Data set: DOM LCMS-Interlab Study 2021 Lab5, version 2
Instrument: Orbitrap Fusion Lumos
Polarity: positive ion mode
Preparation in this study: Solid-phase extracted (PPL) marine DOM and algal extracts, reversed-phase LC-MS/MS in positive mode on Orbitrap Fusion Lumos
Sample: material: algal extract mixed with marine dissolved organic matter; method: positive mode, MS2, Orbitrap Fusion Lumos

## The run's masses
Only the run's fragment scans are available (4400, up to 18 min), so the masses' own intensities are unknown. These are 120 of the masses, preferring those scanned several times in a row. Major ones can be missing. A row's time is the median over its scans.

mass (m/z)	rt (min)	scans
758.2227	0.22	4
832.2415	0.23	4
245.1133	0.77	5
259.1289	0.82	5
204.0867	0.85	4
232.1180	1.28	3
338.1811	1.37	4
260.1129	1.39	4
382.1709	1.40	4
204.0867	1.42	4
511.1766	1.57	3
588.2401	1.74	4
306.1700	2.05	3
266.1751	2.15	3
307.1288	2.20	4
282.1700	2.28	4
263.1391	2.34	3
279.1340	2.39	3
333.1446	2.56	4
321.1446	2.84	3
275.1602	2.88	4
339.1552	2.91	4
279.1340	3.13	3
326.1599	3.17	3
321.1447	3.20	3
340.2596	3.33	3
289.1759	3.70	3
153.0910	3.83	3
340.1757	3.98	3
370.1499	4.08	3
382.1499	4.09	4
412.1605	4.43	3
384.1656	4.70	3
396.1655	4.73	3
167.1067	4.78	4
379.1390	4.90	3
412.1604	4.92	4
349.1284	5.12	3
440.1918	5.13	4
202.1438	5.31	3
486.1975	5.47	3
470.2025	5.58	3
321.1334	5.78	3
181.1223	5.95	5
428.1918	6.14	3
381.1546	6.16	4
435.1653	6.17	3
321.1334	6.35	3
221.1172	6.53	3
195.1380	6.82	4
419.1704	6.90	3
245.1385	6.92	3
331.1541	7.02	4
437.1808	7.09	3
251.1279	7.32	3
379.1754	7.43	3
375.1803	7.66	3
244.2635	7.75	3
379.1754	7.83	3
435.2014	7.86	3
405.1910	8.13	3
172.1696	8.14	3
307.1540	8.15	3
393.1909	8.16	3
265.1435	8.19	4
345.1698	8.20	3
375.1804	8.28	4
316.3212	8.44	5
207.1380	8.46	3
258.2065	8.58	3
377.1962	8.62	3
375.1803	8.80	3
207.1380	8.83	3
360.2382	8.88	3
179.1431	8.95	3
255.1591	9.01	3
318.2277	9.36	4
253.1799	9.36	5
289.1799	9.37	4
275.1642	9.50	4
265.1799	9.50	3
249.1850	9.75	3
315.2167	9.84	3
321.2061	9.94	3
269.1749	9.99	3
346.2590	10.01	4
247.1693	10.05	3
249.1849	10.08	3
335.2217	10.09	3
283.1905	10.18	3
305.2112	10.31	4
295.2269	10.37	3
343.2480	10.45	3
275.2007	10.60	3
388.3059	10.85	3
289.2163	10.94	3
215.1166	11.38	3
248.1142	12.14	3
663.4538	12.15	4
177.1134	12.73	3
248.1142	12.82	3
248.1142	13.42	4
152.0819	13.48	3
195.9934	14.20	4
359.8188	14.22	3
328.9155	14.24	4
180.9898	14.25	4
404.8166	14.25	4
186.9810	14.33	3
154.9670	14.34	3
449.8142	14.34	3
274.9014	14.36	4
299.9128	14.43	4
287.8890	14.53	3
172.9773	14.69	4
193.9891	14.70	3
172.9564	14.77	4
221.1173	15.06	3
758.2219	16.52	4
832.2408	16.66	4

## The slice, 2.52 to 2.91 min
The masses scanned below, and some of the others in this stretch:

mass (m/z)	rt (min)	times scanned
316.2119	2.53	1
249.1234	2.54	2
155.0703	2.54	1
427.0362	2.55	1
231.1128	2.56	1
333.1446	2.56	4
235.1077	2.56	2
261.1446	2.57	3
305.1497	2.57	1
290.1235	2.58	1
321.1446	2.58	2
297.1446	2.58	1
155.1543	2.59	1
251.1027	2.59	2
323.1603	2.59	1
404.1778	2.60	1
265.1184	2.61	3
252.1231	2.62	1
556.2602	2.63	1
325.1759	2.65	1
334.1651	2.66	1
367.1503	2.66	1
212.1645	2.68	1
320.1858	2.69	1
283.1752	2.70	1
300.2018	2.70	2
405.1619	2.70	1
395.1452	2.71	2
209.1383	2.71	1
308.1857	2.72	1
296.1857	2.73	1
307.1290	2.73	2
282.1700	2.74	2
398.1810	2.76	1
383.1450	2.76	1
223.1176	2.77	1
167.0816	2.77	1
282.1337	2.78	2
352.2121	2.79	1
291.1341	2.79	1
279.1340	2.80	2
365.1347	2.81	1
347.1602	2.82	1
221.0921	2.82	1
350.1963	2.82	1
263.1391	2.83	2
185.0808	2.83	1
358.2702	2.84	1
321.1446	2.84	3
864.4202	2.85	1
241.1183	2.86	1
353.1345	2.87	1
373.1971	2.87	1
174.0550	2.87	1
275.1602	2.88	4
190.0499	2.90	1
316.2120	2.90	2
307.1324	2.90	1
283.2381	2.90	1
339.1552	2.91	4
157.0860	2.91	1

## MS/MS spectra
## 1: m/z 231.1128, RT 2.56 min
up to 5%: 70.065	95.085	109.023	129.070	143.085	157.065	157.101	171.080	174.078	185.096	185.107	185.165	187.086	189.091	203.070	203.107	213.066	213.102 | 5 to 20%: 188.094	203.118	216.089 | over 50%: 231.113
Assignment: The ion is C13H15N2O2+.
Annotated peaks: 231.113: C13H15N2O2+ precursor; 216.089: C12H12N2O2+•; 213.102: C13H13N2O+; 203.118: C12H15N2O+; 189.091: C12H13O2+; 188.094: C11H12N2O+•; 187.086: C11H11N2O+; 185.107: C12H13N2+; 174.078: C10H10N2O+•; 171.080: C12H11O+; 157.101: C12H13+; 157.065: C11H9O+; 143.085: C11H11+; 129.070: C10H9+; 95.085: C7H11+; 70.065: C4H8N+

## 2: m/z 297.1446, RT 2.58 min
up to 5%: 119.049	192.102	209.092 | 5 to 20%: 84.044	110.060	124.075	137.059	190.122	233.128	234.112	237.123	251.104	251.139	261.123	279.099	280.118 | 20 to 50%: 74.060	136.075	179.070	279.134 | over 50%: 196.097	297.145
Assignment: C14H21N2O5+; most likely C14H20N2O5 as [M+H]+. No structure assigned. Likely class: Carboxylic acids and derivatives.
Annotated peaks: 297.145: C14H21N2O5+ precursor; 280.118: C14H18NO5+; 279.134: C14H19N2O4+; 261.123: C14H17N2O3+; 251.139: C13H19N2O3+; 237.123: C12H17N2O3+; 234.112: C13H16NO3+; 233.128: C13H17N2O2+; 209.092: C10H13N2O3+; 196.097: C10H14NO3+; 192.102: C11H14NO2+; 190.122: C12H16NO+; 179.070: C10H11O3+; 137.059: C8H9O2+; 136.075: C8H10NO+; 124.075: C7H10NO+; 119.049: C8H7O+; 110.060: C6H8NO+; 84.044: C4H6NO+; 74.060: C3H8NO+

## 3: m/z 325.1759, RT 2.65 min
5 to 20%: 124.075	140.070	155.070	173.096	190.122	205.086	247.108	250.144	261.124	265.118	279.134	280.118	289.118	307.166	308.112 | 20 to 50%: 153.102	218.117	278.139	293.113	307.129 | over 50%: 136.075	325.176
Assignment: Ion formula probably C16H25N2O5+.
Annotated peaks: 325.176: C16H25N2O5+ precursor; 307.166: C16H23N2O4+; 280.118: C14H18NO5+; 279.134: C14H19N2O4+; 278.139: C15H20NO4+; 265.118: C13H17N2O4+; 261.124: C14H17N2O3+; 250.144: C14H20NO3+; 247.108: C13H15N2O3+; 218.117: C13H16NO2+; 205.086: C12H13O3+; 190.122: C12H16NO+; 173.096: C12H13O+; 155.070: C8H11O3+; 153.102: C8H13N2O+; 140.070: C7H10NO2+; 136.075: C8H10NO+; 124.075: C7H10NO+

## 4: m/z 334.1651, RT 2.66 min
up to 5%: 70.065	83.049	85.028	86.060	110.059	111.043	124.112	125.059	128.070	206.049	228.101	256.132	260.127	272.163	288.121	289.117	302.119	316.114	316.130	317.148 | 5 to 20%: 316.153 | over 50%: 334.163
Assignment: C18H24NO5+; most likely C18H23NO5 as [M+H]+. No structure assigned.
Annotated peaks: 334.163: C18H24NO5+ precursor; 316.153: C18H22NO4+; 316.130: C18H20O5+•; 272.163: C17H22NO2+; 260.127: C15H18NO3+; 256.132: C16H18NO2+; 228.101: C14H14NO2+; 128.070: C6H10NO2+; 125.059: C7H9O2+; 124.112: C8H14N+; 111.043: C6H7O2+; 110.059: C6H8NO+; 86.060: C4H8NO+; 85.028: C4H5O2+; 83.049: C5H7O+; 70.065: C4H8N+

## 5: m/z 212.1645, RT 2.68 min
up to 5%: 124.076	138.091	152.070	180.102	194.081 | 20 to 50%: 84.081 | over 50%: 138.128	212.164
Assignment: The ion is C12H22NO2+.
Annotated peaks: 212.164: C12H22NO2+ precursor; 138.128: C9H16N+; 84.081: C5H10N+

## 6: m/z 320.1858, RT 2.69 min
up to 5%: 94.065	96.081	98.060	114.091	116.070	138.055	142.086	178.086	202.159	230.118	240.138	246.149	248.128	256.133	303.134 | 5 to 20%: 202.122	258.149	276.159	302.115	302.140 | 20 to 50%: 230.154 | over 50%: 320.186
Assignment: The ion is C18H26NO4+.
Annotated peaks: 320.186: C18H26NO4+ precursor; 276.159: C16H22NO3+; 258.149: C16H20NO2+; 256.133: C16H18NO2+; 248.128: C14H18NO3+; 246.149: C15H20NO2+; 240.138: C16H18NO+; 230.154: C15H20NO+; 230.118: C14H16NO2+; 202.159: C14H20N+; 202.122: C13H16NO+; 114.091: C6H12NO+; 96.081: C6H10N+; 94.065: C6H8N+

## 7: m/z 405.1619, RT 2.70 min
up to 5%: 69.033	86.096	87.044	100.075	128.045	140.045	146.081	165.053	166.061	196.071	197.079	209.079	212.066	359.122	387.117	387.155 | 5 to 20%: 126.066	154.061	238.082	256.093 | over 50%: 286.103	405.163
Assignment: Ranked ion formulas (unconfirmed): C15H25N4O9+ 0.68. Top candidate: [M+H]+ of C15H24N4O9. Under C15H25N4O9+: assigned product ions: 286.103 C11H16N3O6+, 256.093 C10H14N3O5+, 238.082 C10H12N3O4+, 196.071 C8H10N3O3+, 166.061 C7H8N3O2+, 154.061 C6H8N3O2+, 146.081 C6H12NO3+, 126.066 C5H8N3O+, 100.075 C5H10NO+. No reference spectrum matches.

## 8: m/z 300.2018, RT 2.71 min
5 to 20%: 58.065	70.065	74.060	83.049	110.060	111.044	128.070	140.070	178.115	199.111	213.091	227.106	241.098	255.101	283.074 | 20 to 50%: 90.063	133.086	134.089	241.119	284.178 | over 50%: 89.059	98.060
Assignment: Ion formula probably C12H30NO7+. This ion alone may not settle the call.
Annotated peaks: 133.086: C6H13O3+; 111.044: C6H7O2+; 89.059: C4H9O2+; 83.049: C5H7O+

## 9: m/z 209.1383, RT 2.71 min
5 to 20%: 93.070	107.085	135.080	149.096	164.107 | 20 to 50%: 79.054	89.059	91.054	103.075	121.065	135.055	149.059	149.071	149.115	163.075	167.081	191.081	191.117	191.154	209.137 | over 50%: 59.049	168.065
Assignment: C9H21O5+; most likely C9H20O5 as [M+H]+. No structure assigned.

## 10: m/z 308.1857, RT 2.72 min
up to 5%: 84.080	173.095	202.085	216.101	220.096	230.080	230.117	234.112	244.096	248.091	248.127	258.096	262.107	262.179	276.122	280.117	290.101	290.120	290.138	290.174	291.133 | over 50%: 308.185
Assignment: Ion formula probably C17H26NO4+. A better scan would help confirm this.
Annotated peaks: 308.185: C17H26NO4+ precursor; 290.174: C17H24NO3+; 262.179: C16H24NO2+; 248.127: C14H18NO3+; 234.112: C13H16NO3+; 230.117: C14H16NO2+; 220.096: C12H14NO3+; 173.095: C12H13O+; 84.080: C5H10N+
Possible structures for C17H25NO4 [M+H]+ (probability): CC(C)CC(CC(=O)C(O)C(N)Cc1ccccc1)C(=O)O: 0.11; other: 0.89

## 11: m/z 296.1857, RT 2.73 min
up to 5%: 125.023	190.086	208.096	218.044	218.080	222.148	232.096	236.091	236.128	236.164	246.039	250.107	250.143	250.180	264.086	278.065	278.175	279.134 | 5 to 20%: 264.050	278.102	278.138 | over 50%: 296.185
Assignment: Ion formula probably C16H26NO4+. A better scan would help confirm this.

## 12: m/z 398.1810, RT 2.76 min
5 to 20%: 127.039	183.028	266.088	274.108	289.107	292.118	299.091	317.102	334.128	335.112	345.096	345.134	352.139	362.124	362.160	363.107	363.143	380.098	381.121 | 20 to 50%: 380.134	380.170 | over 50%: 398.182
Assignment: Ion formula probably C19H28NO8+. The call may need more than this one scan.
Annotated peaks: 398.182: C19H28NO8+ precursor; 380.170: C19H26NO7+; 363.143: C19H23O7+; 352.139: C17H22NO7+; 345.134: C19H21O6+; 335.112: C17H19O7+; 334.128: C17H20NO6+; 317.102: C17H17O6+; 299.091: C17H15O5+; 292.118: C15H18NO5+; 289.107: C16H17O5+; 183.028: C8H7O5+; 127.039: C6H7O3+

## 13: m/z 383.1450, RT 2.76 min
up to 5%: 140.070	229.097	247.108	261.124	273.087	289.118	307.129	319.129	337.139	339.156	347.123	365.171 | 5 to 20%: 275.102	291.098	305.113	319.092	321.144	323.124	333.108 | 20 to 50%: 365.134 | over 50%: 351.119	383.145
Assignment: C17H23N2O8+; most likely C17H22N2O8 as [M+H]+. No structure assigned.
Annotated peaks: 383.145: C17H23N2O8+ precursor; 365.134: C17H21N2O7+; 351.119: C16H19N2O7+; 347.123: C17H19N2O6+; 337.139: C16H21N2O6+; 333.108: C16H17N2O6+; 323.124: C15H19N2O6+; 321.144: C16H21N2O5+; 319.092: C15H15N2O6+; 307.129: C15H19N2O5+; 305.113: C15H17N2O5+; 291.098: C14H15N2O5+; 289.118: C15H17N2O4+; 275.102: C14H15N2O4+; 273.087: C14H13N2O4+; 261.124: C14H17N2O3+; 247.108: C13H15N2O3+; 229.097: C13H13N2O2+; 140.070: C7H10NO2+

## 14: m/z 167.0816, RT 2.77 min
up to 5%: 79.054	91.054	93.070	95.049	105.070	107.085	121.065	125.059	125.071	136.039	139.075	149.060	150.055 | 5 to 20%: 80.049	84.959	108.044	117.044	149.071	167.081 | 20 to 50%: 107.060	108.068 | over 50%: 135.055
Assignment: The ion is C8H11N2O2+.
Annotated peaks: 167.081: C8H11N2O2+ precursor; 149.071: C8H9N2O+; 135.055: C7H7N2O+; 125.059: C7H9O2+; 117.044: C7H5N2+; 108.068: C6H8N2+•; 108.044: C6H6NO+; 107.060: C6H7N2+; 93.070: C7H9+; 80.049: C5H6N+; 79.054: C6H7+

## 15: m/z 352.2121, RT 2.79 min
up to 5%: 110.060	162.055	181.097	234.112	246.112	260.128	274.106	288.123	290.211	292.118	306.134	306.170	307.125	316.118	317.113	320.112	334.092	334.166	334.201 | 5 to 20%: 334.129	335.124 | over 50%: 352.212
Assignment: Ion formula probably C19H30NO5+. This ion alone may not settle the call.

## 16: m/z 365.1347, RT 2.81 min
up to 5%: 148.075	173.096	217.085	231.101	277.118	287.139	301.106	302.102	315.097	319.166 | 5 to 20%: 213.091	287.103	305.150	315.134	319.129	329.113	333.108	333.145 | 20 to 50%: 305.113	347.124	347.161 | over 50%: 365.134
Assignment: Comes out with scan 13, and the two masses fit one molecule, C17H22N2O8, as [M+H]+ there and [M+H-H2O]+ here. That would make the ion C17H21N2O7+.
Annotated peaks: 365.134: C17H21N2O7+ precursor; 347.124: C17H19N2O6+; 333.108: C16H17N2O6+; 329.113: C17H17N2O5+; 319.129: C16H19N2O5+; 315.097: C16H15N2O5+; 305.113: C15H17N2O5+; 302.102: C16H16NO5+; 287.139: C16H19N2O3+; 287.103: C15H15N2O4+; 277.118: C14H17N2O4+; 231.101: C14H15O3+; 217.085: C13H13O3+; 213.091: C14H13O2+; 173.096: C12H13O+; 148.075: C9H10NO+

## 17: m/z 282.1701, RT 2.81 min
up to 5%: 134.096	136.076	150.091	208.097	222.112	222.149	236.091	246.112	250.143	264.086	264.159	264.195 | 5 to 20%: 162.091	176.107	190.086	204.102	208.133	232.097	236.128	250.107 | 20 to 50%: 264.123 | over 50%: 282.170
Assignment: C15H24NO4+; most likely C15H23NO4 as [M+H]+. No structure assigned.

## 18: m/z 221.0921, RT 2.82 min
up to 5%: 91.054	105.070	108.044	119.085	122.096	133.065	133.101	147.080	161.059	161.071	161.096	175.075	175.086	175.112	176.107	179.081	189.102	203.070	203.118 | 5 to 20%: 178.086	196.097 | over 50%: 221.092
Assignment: Ion formula probably C11H13N2O3+.
Annotated peaks: 221.092: C11H13N2O3+ precursor; 179.081: C9H11N2O2+; 178.086: C10H12NO2+; 175.086: C10H11N2O+; 161.071: C9H9N2O+; 161.059: C10H9O2+; 147.080: C10H11O+; 133.101: C10H13+; 133.065: C9H9O+; 122.096: C8H12N+; 119.085: C9H11+; 108.044: C6H6NO+; 105.070: C8H9+; 91.054: C7H7+

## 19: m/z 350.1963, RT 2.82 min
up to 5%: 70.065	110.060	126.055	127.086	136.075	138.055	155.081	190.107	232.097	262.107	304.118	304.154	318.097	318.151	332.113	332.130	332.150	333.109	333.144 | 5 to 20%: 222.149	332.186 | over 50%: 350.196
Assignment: Mass differences fit H2O to 332.186, C2H6O to 304.154. Small ions: 155.081 C7H11N2O2+, 138.055 C7H8NO2+, 136.075 C8H10NO+, 127.086 C6H11N2O+, 126.055 C6H8NO2+, 110.060 C6H8NO+, 70.065 C4H8N+. Possible markers: 70.065 (proline immonium). No confident formula. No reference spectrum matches.

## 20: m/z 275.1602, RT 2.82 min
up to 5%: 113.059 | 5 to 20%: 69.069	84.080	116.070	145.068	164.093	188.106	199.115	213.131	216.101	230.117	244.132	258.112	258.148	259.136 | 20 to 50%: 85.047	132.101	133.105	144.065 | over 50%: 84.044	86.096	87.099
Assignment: C12H23N2O5+; most likely C12H22N2O5 as [M+H]+. No structure assigned. Likely class: Carboxylic acids and derivatives.
Annotated peaks: 144.065: C6H10NO3+; 132.101: C6H14NO2+; 116.070: C5H10NO2+; 113.059: C6H9O2+; 86.096: C5H12N+; 84.080: C5H10N+; 84.044: C4H6NO+; 69.069: C5H9+

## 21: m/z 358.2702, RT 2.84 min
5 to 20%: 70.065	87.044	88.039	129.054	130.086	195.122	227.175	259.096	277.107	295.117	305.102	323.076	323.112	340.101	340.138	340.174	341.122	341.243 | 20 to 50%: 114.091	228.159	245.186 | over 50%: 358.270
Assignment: Tentatively 6-[6-(6-aminohexanoylamino)hexanoylamino]hexanoic acid, NCCCCCC(=O)NCCCCCC(=O)NCCCCCC(=O)O (C18H35N3O4, [M+H]+).
Annotated peaks: 358.270: C18H36N3O4+ precursor; 341.243: C18H33N2O4+; 245.186: C12H25N2O3+; 228.159: C12H22NO3+; 227.175: C12H23N2O2+; 130.086: C6H12NO2+; 129.054: C6H9O3+; 114.091: C6H12NO+; 88.039: C3H6NO2+; 87.044: C4H7O2+; 70.065: C4H8N+
Possible structures for C18H35N3O4 [M+H]+ (probability): 6-[6-(6-aminohexanoylamino)hexanoylamino]hexanoic acid, NCCCCCC(=O)NCCCCCC(=O)NCCCCCC(=O)O: 0.50; other: 0.50

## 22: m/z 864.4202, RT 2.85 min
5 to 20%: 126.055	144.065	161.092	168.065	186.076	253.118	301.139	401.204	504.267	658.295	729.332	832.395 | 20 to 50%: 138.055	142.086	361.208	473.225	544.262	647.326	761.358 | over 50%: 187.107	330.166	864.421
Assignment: C36H62N7O17+; most likely C36H61N7O17 as [M+H]+. No structure assigned. Likely class: Carboxylic acids and derivatives.
Annotated peaks: 864.421: C36H62N7O17+ precursor; 658.295: C33H44N3O11+; 647.326: C31H51O14+; 401.204: C19H31NO8+•; 361.208: C15H29N4O6+; 301.139: C13H21N2O6+; 187.107: C8H15N2O3+; 186.076: C8H12NO4+; 168.065: C8H10NO3+; 161.092: C6H13N2O3+; 144.065: C6H10NO3+; 142.086: C7H12NO2+; 138.055: C7H8NO2+; 126.055: C6H8NO2+

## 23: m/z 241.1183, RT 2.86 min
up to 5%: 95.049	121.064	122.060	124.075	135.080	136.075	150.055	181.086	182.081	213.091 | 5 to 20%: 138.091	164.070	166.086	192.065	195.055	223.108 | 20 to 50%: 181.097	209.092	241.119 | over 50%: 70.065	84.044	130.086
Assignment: The ion is C11H17N2O4+. Likely class: Carboxylic acids and derivatives.
Annotated peaks: 241.119: C11H17N2O4+ precursor; 223.108: C11H15N2O3+; 209.092: C10H13N2O3+; 192.065: C10H10NO3+; 181.097: C9H13N2O2+; 166.086: C9H12NO2+; 164.070: C9H10NO2+; 138.091: C8H12NO+; 130.086: C6H12NO2+; 124.075: C7H10NO+; 122.060: C7H8NO+; 84.044: C4H6NO+; 70.065: C4H8N+
Possible structures for C11H16N2O4 [M+H]+ (probability): COC(=O)C1CCCN1C(=O)C1CCC(=O)N1 (in silico): 0.13; other: 0.87

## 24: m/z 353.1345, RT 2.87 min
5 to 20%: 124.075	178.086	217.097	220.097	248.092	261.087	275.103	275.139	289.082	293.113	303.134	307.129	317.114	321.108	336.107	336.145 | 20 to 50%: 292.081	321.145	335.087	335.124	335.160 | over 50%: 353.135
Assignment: Ion formula probably C16H21N2O7+.
Annotated peaks: 353.135: C16H21N2O7+ precursor; 336.107: C16H18NO7+; 335.124: C16H19N2O6+; 321.108: C15H17N2O6+; 307.129: C15H19N2O5+; 293.113: C14H17N2O5+; 292.081: C14H14NO6+; 289.082: C14H13N2O5+; 275.139: C15H19N2O3+; 275.103: C14H15N2O4+; 261.087: C13H13N2O4+; 248.092: C13H14NO4+; 220.097: C12H14NO3+; 217.097: C12H13N2O2+; 178.086: C10H12NO2+; 124.075: C7H10NO+

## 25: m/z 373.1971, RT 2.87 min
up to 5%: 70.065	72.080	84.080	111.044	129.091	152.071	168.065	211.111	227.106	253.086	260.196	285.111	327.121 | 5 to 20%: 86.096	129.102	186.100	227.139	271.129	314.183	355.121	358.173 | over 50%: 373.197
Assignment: Ion formula probably C17H29N2O7+.
Annotated peaks: 373.197: C17H29N2O7+ precursor; 358.173: C16H26N2O7+•; 314.183: C15H26N2O5+•; 271.129: C12H19N2O5+; 227.139: C11H19N2O3+; 227.106: C15H15O2+; 211.111: C15H15O+; 168.065: C8H10NO3+; 152.071: C8H10NO2+; 129.102: C6H13N2O+; 129.091: C7H13O2+; 111.044: C6H7O2+; 86.096: C5H12N+; 84.080: C5H10N+; 72.080: C4H10N+; 70.065: C4H8N+

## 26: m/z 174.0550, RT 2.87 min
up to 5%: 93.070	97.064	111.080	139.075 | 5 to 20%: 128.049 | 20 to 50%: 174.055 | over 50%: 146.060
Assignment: C10H8NO2+; most likely C10H7NO2 as [M+H]+. No structure assigned.
Annotated peaks: 174.055: C10H8NO2+ precursor; 146.060: C9H8NO+; 128.049: C9H6N+
Possible structures for C10H7NO2 [M+H]+ (probability): 2-quinolinecarboxylic acid, O=C(O)c1ccc2ccccc2n1: 0.46; other: 0.54

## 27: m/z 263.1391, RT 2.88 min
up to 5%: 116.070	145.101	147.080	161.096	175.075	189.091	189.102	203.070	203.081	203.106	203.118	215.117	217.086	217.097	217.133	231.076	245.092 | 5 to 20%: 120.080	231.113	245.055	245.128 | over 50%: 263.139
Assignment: C14H19N2O3+; most likely C14H18N2O3 as [M+H]+. No structure assigned. A better scan would help confirm this.
Annotated peaks: 263.139: C14H19N2O3+ precursor; 245.128: C14H17N2O2+; 231.113: C13H15N2O2+; 217.133: C13H17N2O+; 217.097: C12H13N2O2+; 217.086: C13H13O3+; 215.117: C13H15N2O+; 203.118: C12H15N2O+; 203.106: C13H15O2+; 203.081: C11H11N2O2+; 203.070: C12H11O3+; 189.102: C11H13N2O+; 189.091: C12H13O2+; 175.075: C11H11O2+; 161.096: C11H13O+; 147.080: C10H11O+; 145.101: C11H13+; 120.080: C8H10N+; 116.070: C5H10NO2+

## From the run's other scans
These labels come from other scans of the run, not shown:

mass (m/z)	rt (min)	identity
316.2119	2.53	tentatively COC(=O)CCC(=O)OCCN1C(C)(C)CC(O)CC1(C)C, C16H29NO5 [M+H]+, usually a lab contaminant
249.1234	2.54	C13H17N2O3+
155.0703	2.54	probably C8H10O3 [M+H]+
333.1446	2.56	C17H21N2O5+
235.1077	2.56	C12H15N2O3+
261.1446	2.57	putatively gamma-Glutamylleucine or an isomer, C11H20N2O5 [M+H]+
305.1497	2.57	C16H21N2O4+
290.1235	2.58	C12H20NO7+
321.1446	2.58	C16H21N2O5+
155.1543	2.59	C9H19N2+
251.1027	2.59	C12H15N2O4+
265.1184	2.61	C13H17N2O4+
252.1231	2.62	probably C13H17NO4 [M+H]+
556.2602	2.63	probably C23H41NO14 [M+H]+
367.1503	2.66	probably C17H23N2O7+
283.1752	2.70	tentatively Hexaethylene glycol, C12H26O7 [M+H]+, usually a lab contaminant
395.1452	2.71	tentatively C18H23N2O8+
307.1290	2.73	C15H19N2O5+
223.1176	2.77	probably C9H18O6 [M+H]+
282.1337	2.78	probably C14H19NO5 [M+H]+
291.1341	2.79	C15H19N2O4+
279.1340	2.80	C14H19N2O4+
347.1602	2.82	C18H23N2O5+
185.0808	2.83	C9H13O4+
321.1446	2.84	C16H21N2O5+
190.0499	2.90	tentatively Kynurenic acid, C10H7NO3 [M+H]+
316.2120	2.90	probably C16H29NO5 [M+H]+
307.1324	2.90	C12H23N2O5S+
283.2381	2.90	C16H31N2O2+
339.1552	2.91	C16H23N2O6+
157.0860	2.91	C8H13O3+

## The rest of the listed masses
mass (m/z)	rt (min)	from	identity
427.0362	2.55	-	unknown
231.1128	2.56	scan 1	C13H15N2O2+
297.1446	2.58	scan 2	probably C14H20N2O5 [M+H]+
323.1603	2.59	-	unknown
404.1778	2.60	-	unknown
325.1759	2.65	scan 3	tentatively C16H25N2O5+
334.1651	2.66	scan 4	probably C18H23NO5 [M+H]+
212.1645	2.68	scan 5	C12H22NO2+
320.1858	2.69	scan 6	C18H26NO4+
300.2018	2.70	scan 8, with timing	probably [M+NH4]+ of the molecule that gives 283.1752 (tentatively Hexaethylene glycol), usually a lab contaminant
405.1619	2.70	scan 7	unknown
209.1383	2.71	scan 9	probably C9H20O5 [M+H]+
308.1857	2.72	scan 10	tentatively C17H26NO4+
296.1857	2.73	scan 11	tentatively C16H26NO4+
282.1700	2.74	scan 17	probably C15H23NO4 [M+H]+
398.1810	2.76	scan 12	tentatively C19H28NO8+
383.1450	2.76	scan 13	probably C17H22N2O8 [M+H]+
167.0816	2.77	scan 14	C8H11N2O2+
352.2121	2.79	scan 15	tentatively C19H30NO5+
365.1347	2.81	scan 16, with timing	probably [M+H-H2O]+ of the molecule that gives 383.1450 (C17H22N2O8)
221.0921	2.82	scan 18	tentatively C11H13N2O3+
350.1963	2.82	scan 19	unknown
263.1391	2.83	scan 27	probably C14H18N2O3 [M+H]+
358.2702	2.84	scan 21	tentatively 6-[6-(6-aminohexanoylamino)hexanoylamino]hexanoic acid, C18H35N3O4 [M+H]+, usually a lab contaminant
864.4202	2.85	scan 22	probably C36H61N7O17 [M+H]+
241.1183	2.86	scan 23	C11H17N2O4+
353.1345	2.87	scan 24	tentatively C16H21N2O7+
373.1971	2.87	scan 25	tentatively C17H29N2O7+
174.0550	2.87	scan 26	probably C10H7NO2 [M+H]+
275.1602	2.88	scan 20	probably C12H22N2O5 [M+H]+

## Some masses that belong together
- At 2.70 min, 2 masses probably come from one molecule, tentatively Hexaethylene glycol (C12H26O7), usually a lab contaminant: 283.1752 [M+H]+ and 300.2018 [M+NH4]+.
- At 2.76 min, 2 masses probably come from one molecule, C17H22N2O8: 383.1450 [M+H]+ and 365.1347 [M+H-H2O]+.